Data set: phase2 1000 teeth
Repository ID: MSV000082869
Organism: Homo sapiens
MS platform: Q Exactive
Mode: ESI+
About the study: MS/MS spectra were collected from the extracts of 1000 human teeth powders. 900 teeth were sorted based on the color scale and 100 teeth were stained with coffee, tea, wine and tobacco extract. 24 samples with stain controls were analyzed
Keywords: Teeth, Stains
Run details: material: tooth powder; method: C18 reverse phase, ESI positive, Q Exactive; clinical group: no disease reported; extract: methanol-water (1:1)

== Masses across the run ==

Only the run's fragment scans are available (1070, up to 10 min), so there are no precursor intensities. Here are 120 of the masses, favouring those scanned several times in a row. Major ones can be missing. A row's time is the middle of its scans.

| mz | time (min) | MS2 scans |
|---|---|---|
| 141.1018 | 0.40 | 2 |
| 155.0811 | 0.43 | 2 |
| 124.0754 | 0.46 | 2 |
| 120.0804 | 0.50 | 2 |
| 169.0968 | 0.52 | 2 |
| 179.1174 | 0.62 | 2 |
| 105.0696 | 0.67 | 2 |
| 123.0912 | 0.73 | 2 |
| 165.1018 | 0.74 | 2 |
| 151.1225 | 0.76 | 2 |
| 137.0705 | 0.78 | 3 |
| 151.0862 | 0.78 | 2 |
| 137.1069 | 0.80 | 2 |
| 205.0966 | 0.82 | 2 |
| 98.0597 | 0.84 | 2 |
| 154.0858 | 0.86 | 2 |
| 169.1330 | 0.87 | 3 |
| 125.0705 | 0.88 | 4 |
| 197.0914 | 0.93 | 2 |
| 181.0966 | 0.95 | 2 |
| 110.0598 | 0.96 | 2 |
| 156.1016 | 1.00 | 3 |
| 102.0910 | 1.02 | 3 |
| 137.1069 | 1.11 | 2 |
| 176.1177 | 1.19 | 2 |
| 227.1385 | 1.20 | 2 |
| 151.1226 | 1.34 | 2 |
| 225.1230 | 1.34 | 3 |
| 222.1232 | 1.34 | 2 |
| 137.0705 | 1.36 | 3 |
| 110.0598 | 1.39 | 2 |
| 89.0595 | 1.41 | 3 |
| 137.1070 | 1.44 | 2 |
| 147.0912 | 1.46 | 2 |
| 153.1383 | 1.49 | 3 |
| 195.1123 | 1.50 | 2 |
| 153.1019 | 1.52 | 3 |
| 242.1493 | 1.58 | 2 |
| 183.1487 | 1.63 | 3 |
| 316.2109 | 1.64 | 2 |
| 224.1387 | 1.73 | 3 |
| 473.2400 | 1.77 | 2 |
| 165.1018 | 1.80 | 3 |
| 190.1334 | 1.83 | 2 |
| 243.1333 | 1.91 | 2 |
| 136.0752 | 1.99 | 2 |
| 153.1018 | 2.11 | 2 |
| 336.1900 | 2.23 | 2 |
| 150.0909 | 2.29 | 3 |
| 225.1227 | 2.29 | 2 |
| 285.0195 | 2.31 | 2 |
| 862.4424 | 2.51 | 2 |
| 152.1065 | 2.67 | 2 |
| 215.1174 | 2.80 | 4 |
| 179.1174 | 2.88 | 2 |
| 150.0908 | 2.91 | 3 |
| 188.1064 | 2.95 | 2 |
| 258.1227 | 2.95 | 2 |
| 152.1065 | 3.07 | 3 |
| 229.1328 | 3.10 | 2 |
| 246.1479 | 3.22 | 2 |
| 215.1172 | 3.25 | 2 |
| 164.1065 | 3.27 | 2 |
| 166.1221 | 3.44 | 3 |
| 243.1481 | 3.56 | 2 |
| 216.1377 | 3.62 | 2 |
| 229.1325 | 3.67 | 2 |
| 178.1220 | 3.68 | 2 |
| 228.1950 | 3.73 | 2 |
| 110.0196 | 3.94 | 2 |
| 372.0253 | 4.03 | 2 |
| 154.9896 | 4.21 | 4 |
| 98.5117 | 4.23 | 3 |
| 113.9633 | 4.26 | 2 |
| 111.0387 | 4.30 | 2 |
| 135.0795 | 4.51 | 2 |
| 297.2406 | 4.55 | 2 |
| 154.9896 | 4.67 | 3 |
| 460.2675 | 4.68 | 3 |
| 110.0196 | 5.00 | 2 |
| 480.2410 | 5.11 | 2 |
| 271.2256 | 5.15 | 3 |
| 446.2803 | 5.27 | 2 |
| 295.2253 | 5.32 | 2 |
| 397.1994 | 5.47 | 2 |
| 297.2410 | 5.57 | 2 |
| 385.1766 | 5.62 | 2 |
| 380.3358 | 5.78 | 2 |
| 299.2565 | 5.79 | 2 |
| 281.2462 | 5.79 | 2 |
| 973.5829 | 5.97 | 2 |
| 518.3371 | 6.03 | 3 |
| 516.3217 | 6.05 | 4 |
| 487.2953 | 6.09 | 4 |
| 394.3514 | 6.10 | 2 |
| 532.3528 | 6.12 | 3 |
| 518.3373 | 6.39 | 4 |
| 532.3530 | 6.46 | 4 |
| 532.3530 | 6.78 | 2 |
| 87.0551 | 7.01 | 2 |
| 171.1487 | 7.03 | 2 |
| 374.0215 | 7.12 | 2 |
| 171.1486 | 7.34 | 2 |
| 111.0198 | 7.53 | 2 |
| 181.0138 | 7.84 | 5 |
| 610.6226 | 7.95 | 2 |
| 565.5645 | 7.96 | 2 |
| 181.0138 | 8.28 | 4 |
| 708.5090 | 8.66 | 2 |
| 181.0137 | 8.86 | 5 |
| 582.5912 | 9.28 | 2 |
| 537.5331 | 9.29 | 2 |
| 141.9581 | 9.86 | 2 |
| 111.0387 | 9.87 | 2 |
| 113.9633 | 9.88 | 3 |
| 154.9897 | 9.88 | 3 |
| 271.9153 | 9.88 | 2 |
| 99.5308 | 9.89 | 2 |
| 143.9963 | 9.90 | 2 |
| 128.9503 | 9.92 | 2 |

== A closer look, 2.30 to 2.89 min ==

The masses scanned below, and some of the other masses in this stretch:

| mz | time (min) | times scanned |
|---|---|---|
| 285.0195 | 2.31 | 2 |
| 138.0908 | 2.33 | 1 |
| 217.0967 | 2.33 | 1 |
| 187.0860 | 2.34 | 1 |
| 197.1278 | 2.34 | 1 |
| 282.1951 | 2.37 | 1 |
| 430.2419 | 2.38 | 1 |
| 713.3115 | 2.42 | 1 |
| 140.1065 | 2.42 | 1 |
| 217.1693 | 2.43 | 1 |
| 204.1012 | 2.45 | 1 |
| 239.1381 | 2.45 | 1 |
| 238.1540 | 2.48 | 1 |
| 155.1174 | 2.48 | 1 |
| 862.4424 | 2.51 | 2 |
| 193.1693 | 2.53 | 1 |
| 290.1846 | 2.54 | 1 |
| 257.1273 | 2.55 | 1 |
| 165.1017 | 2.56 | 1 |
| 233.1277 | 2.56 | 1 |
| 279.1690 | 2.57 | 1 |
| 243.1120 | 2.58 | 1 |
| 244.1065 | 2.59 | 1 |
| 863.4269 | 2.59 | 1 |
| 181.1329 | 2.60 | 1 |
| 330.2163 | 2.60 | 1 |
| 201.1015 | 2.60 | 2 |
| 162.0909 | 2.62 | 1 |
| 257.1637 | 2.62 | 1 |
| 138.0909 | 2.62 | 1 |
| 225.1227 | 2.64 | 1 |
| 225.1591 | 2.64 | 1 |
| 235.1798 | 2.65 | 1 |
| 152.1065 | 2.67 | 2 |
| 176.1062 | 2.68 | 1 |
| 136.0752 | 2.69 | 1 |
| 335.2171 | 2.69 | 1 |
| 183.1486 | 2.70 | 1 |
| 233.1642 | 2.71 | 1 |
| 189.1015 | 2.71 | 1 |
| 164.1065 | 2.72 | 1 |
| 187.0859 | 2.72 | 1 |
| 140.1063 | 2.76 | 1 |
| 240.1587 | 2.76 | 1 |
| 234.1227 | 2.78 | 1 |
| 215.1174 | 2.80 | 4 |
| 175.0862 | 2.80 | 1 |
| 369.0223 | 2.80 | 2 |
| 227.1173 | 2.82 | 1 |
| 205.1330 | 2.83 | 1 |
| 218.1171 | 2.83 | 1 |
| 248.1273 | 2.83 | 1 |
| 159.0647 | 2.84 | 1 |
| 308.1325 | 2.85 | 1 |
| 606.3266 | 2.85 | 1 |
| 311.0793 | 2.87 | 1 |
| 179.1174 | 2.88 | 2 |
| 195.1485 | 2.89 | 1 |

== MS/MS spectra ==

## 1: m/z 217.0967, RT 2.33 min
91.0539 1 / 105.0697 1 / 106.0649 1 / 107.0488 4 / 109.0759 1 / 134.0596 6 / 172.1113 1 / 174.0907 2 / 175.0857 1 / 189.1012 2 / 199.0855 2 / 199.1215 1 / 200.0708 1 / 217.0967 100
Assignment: Composition C12H13N2O2+; not identified further. Confidence 0.97.

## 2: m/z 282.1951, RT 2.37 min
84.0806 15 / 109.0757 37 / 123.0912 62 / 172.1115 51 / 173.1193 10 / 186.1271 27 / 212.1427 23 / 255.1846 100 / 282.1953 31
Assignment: Peaks explained: 255.1846 C17H23N2+, 172.1115 C12H14N+, 123.0912 C7H11N2+. Composition C18H24N3+; not identified further. Confidence 0.96.

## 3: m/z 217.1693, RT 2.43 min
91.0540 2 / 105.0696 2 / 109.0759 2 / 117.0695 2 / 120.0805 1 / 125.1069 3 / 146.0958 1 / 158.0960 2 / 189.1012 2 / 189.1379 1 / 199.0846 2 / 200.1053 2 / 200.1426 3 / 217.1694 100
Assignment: Losses from the precursor: NH3 to 200.1426, C2H4 to 189.1379, C3H9N to 158.0960. Likely formula C14H20N2 ([M+H]+, ion C14H21N2+). Confidence 0.71.

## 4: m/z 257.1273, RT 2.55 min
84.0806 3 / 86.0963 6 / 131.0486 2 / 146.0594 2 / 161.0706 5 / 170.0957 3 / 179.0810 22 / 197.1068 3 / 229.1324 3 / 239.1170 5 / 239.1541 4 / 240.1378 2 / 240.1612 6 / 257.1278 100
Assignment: Fragment formulas: 239.1170 C15H15N2O+, 179.0810 C9H11N2O2+, 161.0706 C9H9N2O+, 86.0963 C5H12N+. Composition C15H17N2O2+; not identified further. Confidence 1.00.

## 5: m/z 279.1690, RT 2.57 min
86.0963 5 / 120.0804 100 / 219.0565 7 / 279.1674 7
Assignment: Tentatively H-Phe-Leu-OH, CC(C)CC(NC(=O)C(N)Cc1ccccc1)C(=O)O or a related isomer (C15H22N2O3, [M+H]+). Confidence 0.54.

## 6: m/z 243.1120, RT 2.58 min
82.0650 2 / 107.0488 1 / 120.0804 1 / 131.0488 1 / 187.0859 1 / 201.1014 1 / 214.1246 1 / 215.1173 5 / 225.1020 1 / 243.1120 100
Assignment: Composition C14H15N2O2+; not identified further. Confidence 1.00.

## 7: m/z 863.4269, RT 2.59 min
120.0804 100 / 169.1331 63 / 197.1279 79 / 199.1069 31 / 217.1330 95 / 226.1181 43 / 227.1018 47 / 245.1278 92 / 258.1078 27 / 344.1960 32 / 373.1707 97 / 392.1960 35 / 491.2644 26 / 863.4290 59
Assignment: Likely formula C43H58N8O11 ([M+H]+, ion C43H59N8O11+). Confidence 0.97.

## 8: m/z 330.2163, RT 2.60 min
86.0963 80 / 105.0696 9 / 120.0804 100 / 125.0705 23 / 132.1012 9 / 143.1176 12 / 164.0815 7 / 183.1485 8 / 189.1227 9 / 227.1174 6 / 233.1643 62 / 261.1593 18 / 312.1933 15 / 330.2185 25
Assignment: Composition C19H28N3O2+; not identified further. Confidence 0.97.

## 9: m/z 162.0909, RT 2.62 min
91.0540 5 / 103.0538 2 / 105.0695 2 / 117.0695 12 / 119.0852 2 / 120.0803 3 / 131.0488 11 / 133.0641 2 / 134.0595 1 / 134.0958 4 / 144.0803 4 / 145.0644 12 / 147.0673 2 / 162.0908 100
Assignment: Losses from the precursor: NH3 to 145.0644, CO to 134.0958, CH5N to 131.0488, CH3NO to 117.0695. [M+H]+ of C10H11NO; best candidate, uncertain: N-methyl-3-phenylprop-2-enamide, CNC(=O)C=Cc1ccccc1. A better scan would help confirm this. Confidence 0.69.
Ranked candidates for C10H11NO [M+H]+: N-methyl-3-phenylprop-2-enamide, CNC(=O)C=Cc1ccccc1: 69%; other: 31%

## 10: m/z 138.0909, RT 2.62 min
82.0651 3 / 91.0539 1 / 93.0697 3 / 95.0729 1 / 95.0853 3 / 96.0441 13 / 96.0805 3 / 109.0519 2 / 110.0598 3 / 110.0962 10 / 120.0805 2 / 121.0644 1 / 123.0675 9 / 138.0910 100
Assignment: Peaks explained: 110.0962 C7H12N+, 96.0441 C5H6NO+. Composition C8H12NO+; not identified further. Confidence 0.98.

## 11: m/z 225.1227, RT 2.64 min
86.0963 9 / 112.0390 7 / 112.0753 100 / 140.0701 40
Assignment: Likely formula C11H16N2O3 ([M+H]+, ion C11H17N2O3+). Confidence 0.82.

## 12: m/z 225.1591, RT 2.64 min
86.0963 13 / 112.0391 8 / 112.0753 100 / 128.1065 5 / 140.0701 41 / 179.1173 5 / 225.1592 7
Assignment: Assigned product ions: 179.1173 C10H15N2O+, 140.0701 C7H10NO2+, 128.1065 C7H14NO+, 112.0753 C6H10NO+, 112.0391 C5H6NO2+, 86.0963 C5H12N+. Composition C12H21N2O2+; not identified further. Confidence 0.99.

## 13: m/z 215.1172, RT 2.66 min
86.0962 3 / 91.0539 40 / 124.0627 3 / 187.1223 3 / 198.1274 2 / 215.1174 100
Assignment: Peaks explained: 187.1223 C12H15N2+, 91.0539 C7H7+. Likely formula C13H14N2O ([M+H]+, ion C13H15N2O+). Confidence 0.74.

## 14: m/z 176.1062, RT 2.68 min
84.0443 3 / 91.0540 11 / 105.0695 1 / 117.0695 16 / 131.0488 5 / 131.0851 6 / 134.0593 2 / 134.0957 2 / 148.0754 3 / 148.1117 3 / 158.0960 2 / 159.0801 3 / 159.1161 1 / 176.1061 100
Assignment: Likely formula C11H13NO ([M+H]+, ion C11H14NO+). Confidence 0.82.

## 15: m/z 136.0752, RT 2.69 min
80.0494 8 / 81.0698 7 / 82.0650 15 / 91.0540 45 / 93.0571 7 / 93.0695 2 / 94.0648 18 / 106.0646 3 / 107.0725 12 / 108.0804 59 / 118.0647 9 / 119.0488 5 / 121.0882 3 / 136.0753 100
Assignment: Fragment formulas: 108.0804 C7H10N+, 94.0648 C6H8N+, 91.0540 C7H7+. Composition C8H10NO+; not identified further. Confidence 1.00.

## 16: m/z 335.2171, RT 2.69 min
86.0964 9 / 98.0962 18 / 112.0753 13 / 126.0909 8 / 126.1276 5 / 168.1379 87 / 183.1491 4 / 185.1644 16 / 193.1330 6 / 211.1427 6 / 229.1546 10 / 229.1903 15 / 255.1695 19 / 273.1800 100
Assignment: Fragment formulas: 273.1800 C13H25N2O4+, 168.1379 C10H18NO+. Likely formula C15H30N2O6 ([M+H]+, ion C15H31N2O6+). Confidence 0.98.
Ranked candidates for C15H30N2O6 [M+H]+: CC(CCNC(=O)OCCO)CC(C)(C)CNC(=O)OCCO: 19%; CC(CNC(=O)OCCO)CC(C)(C)CCNC(=O)OCCO: 11%; O=C(NCCCCCCCCCNC(=O)OCCO)OCCO (in silico): 4%; other: 66%

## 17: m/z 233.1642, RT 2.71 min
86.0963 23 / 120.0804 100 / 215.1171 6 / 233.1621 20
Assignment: Low-mass fragments fit 120.0804 C8H10N+, 86.0963 C5H12N+. Candidate ion formulas, none certain: C14H21N2O+ 0.90. Top candidate: [M+H]+ of C14H20N2O.

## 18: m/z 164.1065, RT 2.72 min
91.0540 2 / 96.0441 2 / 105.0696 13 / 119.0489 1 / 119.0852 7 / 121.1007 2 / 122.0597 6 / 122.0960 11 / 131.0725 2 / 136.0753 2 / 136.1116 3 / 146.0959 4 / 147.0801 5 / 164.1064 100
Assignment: Composition C10H14NO+; not identified further. Confidence 1.00.

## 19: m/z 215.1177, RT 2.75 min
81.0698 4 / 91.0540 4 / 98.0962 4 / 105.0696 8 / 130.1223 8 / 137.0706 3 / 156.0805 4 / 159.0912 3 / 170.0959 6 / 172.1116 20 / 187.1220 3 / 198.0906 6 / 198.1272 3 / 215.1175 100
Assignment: Fragment formulas: 172.1116 C12H14N+, 105.0696 C8H9+. Composition C13H15N2O+; not identified further. Confidence 0.93.

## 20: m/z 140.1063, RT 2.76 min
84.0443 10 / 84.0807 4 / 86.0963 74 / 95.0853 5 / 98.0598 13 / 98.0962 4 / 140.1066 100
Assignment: Composition C8H14NO+; not identified further. Confidence 1.00.

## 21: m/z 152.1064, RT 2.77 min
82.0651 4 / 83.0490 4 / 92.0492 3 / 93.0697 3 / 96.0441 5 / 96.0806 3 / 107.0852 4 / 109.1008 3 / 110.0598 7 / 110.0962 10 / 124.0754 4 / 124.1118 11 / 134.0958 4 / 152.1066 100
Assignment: Assigned product ions: 124.1118 C8H14N+, 110.0962 C7H12N+, 110.0598 C6H8NO+. Composition C9H14NO+; not identified further. Confidence 0.99.

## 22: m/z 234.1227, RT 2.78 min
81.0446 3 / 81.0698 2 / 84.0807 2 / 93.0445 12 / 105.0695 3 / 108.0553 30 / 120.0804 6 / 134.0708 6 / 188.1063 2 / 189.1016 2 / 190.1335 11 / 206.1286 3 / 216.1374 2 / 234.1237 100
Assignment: Peaks explained: 190.1335 C11H16N3+, 134.0708 C7H8N3+, 120.0804 C8H10N+, 108.0553 C5H6N3+, 93.0445 C5H5N2+, 81.0446 C4H5N2+. Composition C12H16N3O2+; not identified further. Confidence 0.98.

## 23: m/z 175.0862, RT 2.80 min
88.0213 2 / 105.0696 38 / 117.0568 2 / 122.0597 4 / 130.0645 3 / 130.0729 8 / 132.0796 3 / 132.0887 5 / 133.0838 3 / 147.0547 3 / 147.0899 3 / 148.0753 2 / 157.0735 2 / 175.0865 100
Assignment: Fragment formulas: 148.0753 C9H10NO+, 147.0547 C8H7N2O+, 132.0796 C9H10N+, 130.0645 C9H8N+, 122.0597 C7H8NO+, 105.0696 C8H9+. Best ion formula, uncertain: C10H11N2O+. Confidence 0.65.

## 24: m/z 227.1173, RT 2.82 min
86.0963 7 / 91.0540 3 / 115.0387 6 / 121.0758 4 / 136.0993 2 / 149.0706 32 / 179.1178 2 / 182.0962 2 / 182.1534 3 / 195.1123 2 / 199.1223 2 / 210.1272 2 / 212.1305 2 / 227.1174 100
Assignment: Assigned product ions: 149.0706 C8H9N2O+, 121.0758 C7H9N2+, 91.0540 C7H7+. Best ion formula, uncertain: C14H15N2O+. Confidence 0.86.

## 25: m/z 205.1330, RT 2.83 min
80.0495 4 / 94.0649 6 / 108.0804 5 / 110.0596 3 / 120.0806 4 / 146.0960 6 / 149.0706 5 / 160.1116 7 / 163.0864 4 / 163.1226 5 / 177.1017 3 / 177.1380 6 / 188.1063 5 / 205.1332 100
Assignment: Assigned ions: 160.1116 C11H14N+, 146.0960 C10H12N+, 94.0649 C6H8N+. Composition C12H17N2O+; not identified further. Confidence 0.99.

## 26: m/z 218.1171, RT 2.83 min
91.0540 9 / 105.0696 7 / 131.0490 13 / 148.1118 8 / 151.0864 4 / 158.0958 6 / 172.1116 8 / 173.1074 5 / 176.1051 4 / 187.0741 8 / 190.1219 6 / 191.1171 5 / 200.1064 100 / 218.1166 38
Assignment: Likely formula C13H15NO2 ([M+H]+, ion C13H16NO2+). Confidence 0.91.

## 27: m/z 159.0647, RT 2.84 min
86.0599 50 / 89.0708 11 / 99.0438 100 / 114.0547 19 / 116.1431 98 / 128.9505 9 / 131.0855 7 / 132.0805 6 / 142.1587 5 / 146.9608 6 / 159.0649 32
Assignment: Losses from the precursor: C2H4O2 to 99.0438. Likely formula C7H10O4 ([M+H]+, ion C7H11O4+).

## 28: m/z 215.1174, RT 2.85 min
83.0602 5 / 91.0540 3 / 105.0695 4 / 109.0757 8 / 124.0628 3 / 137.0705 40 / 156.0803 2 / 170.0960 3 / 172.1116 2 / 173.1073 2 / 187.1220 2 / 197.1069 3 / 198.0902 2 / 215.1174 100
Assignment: Fragments: 137.0705 C7H9N2O+, 109.0757 C6H9N2+, 105.0695 C8H9+, 83.0602 C4H7N2+. Likely formula C13H14N2O ([M+H]+, ion C13H15N2O+). Confidence 0.94.
Ranked candidates for C13H14N2O [M+H]+: Butrepyrazinone, Cc1nc(Cc2ccccc2)c(=O)[nH]c1C: 36%; 6-benzyl-3,5-dimethyl-1H-pyrazin-2-one, Cc1nc(C)c(=O)[nH]c1Cc1ccccc1: 4%; other: 60%

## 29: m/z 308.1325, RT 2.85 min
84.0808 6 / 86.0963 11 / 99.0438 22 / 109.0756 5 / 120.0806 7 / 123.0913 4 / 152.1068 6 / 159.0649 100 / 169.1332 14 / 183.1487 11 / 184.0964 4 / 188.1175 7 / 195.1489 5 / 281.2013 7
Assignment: Best ion formula, uncertain: C12H22NO8+. This ion alone may not settle the call. Confidence 0.51.

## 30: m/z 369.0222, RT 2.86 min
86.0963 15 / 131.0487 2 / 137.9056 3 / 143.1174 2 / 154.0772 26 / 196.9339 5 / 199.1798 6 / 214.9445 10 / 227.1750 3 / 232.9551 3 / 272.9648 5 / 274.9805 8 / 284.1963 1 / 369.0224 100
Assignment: Reads as inorganic or metal-containing ion. A better scan would help confirm this. Confidence 0.78.

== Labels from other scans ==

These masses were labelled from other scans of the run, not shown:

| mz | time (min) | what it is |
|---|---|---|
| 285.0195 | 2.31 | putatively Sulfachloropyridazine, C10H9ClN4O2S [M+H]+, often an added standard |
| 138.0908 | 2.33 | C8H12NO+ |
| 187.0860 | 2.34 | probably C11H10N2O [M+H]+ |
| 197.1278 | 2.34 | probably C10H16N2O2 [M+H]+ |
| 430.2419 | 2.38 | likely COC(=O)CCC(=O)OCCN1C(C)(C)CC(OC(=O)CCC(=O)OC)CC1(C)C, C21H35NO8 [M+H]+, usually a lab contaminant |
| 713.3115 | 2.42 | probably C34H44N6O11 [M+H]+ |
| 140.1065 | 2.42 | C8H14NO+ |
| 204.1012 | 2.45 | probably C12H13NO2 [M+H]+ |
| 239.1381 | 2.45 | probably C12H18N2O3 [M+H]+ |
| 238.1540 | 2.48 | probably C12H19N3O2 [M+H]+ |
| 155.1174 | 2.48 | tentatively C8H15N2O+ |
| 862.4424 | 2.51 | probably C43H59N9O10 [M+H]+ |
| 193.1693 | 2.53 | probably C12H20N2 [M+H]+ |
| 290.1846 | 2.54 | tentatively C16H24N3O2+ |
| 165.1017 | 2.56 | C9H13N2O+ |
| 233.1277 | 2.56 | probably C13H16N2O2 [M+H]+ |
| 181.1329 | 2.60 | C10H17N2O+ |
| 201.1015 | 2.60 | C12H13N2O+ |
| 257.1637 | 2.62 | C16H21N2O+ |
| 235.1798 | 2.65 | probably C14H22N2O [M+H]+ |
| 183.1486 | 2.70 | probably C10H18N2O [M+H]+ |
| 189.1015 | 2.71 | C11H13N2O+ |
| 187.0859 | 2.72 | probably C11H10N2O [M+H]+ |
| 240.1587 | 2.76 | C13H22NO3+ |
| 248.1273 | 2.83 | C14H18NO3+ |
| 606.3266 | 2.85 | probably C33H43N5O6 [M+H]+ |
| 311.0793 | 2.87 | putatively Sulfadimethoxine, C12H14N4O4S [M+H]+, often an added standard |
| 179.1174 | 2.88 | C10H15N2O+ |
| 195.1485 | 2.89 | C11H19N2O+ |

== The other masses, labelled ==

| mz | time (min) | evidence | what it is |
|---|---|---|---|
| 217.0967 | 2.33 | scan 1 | C12H13N2O2+ |
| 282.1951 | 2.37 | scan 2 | C18H24N3+ |
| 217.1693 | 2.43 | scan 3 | probably C14H20N2 [M+H]+ |
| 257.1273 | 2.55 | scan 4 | C15H17N2O2+ |
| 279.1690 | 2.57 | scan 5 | tentatively H-Phe-Leu-OH or an isomer, C15H22N2O3 [M+H]+ |
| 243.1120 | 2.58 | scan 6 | C14H15N2O2+ |
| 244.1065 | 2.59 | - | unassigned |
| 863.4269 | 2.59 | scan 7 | probably C43H58N8O11 [M+H]+ |
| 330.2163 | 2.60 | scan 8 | C19H28N3O2+ |
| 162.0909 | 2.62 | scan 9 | tentatively N-methyl-3-phenylprop-2-enamide, C10H11NO [M+H]+ |
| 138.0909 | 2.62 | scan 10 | C8H12NO+ |
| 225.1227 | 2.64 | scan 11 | probably C11H16N2O3 [M+H]+ |
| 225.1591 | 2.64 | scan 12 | C12H21N2O2+ |
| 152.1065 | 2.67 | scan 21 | C9H14NO+ |
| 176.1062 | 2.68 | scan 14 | probably C11H13NO [M+H]+ |
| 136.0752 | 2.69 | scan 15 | C8H10NO+ |
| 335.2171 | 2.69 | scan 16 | probably C15H30N2O6 [M+H]+ |
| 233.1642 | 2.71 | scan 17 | unassigned |
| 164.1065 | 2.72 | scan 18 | C10H14NO+ |
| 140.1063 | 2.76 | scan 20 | C8H14NO+ |
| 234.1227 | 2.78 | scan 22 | C12H16N3O2+ |
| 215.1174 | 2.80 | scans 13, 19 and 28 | probably C13H14N2O [M+H]+ |
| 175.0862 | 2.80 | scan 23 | tentatively C10H11N2O+ |
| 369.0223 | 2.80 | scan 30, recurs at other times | probably an inorganic or metal-containing ion (perhaps background, or a peak's tail) |
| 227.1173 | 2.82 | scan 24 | tentatively C14H15N2O+ |
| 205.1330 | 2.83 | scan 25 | C12H17N2O+ |
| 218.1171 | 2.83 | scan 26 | probably C13H15NO2 [M+H]+ |
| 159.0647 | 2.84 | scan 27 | probably C7H10O4 [M+H]+ |
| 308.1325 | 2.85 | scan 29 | tentatively C12H22NO8+ |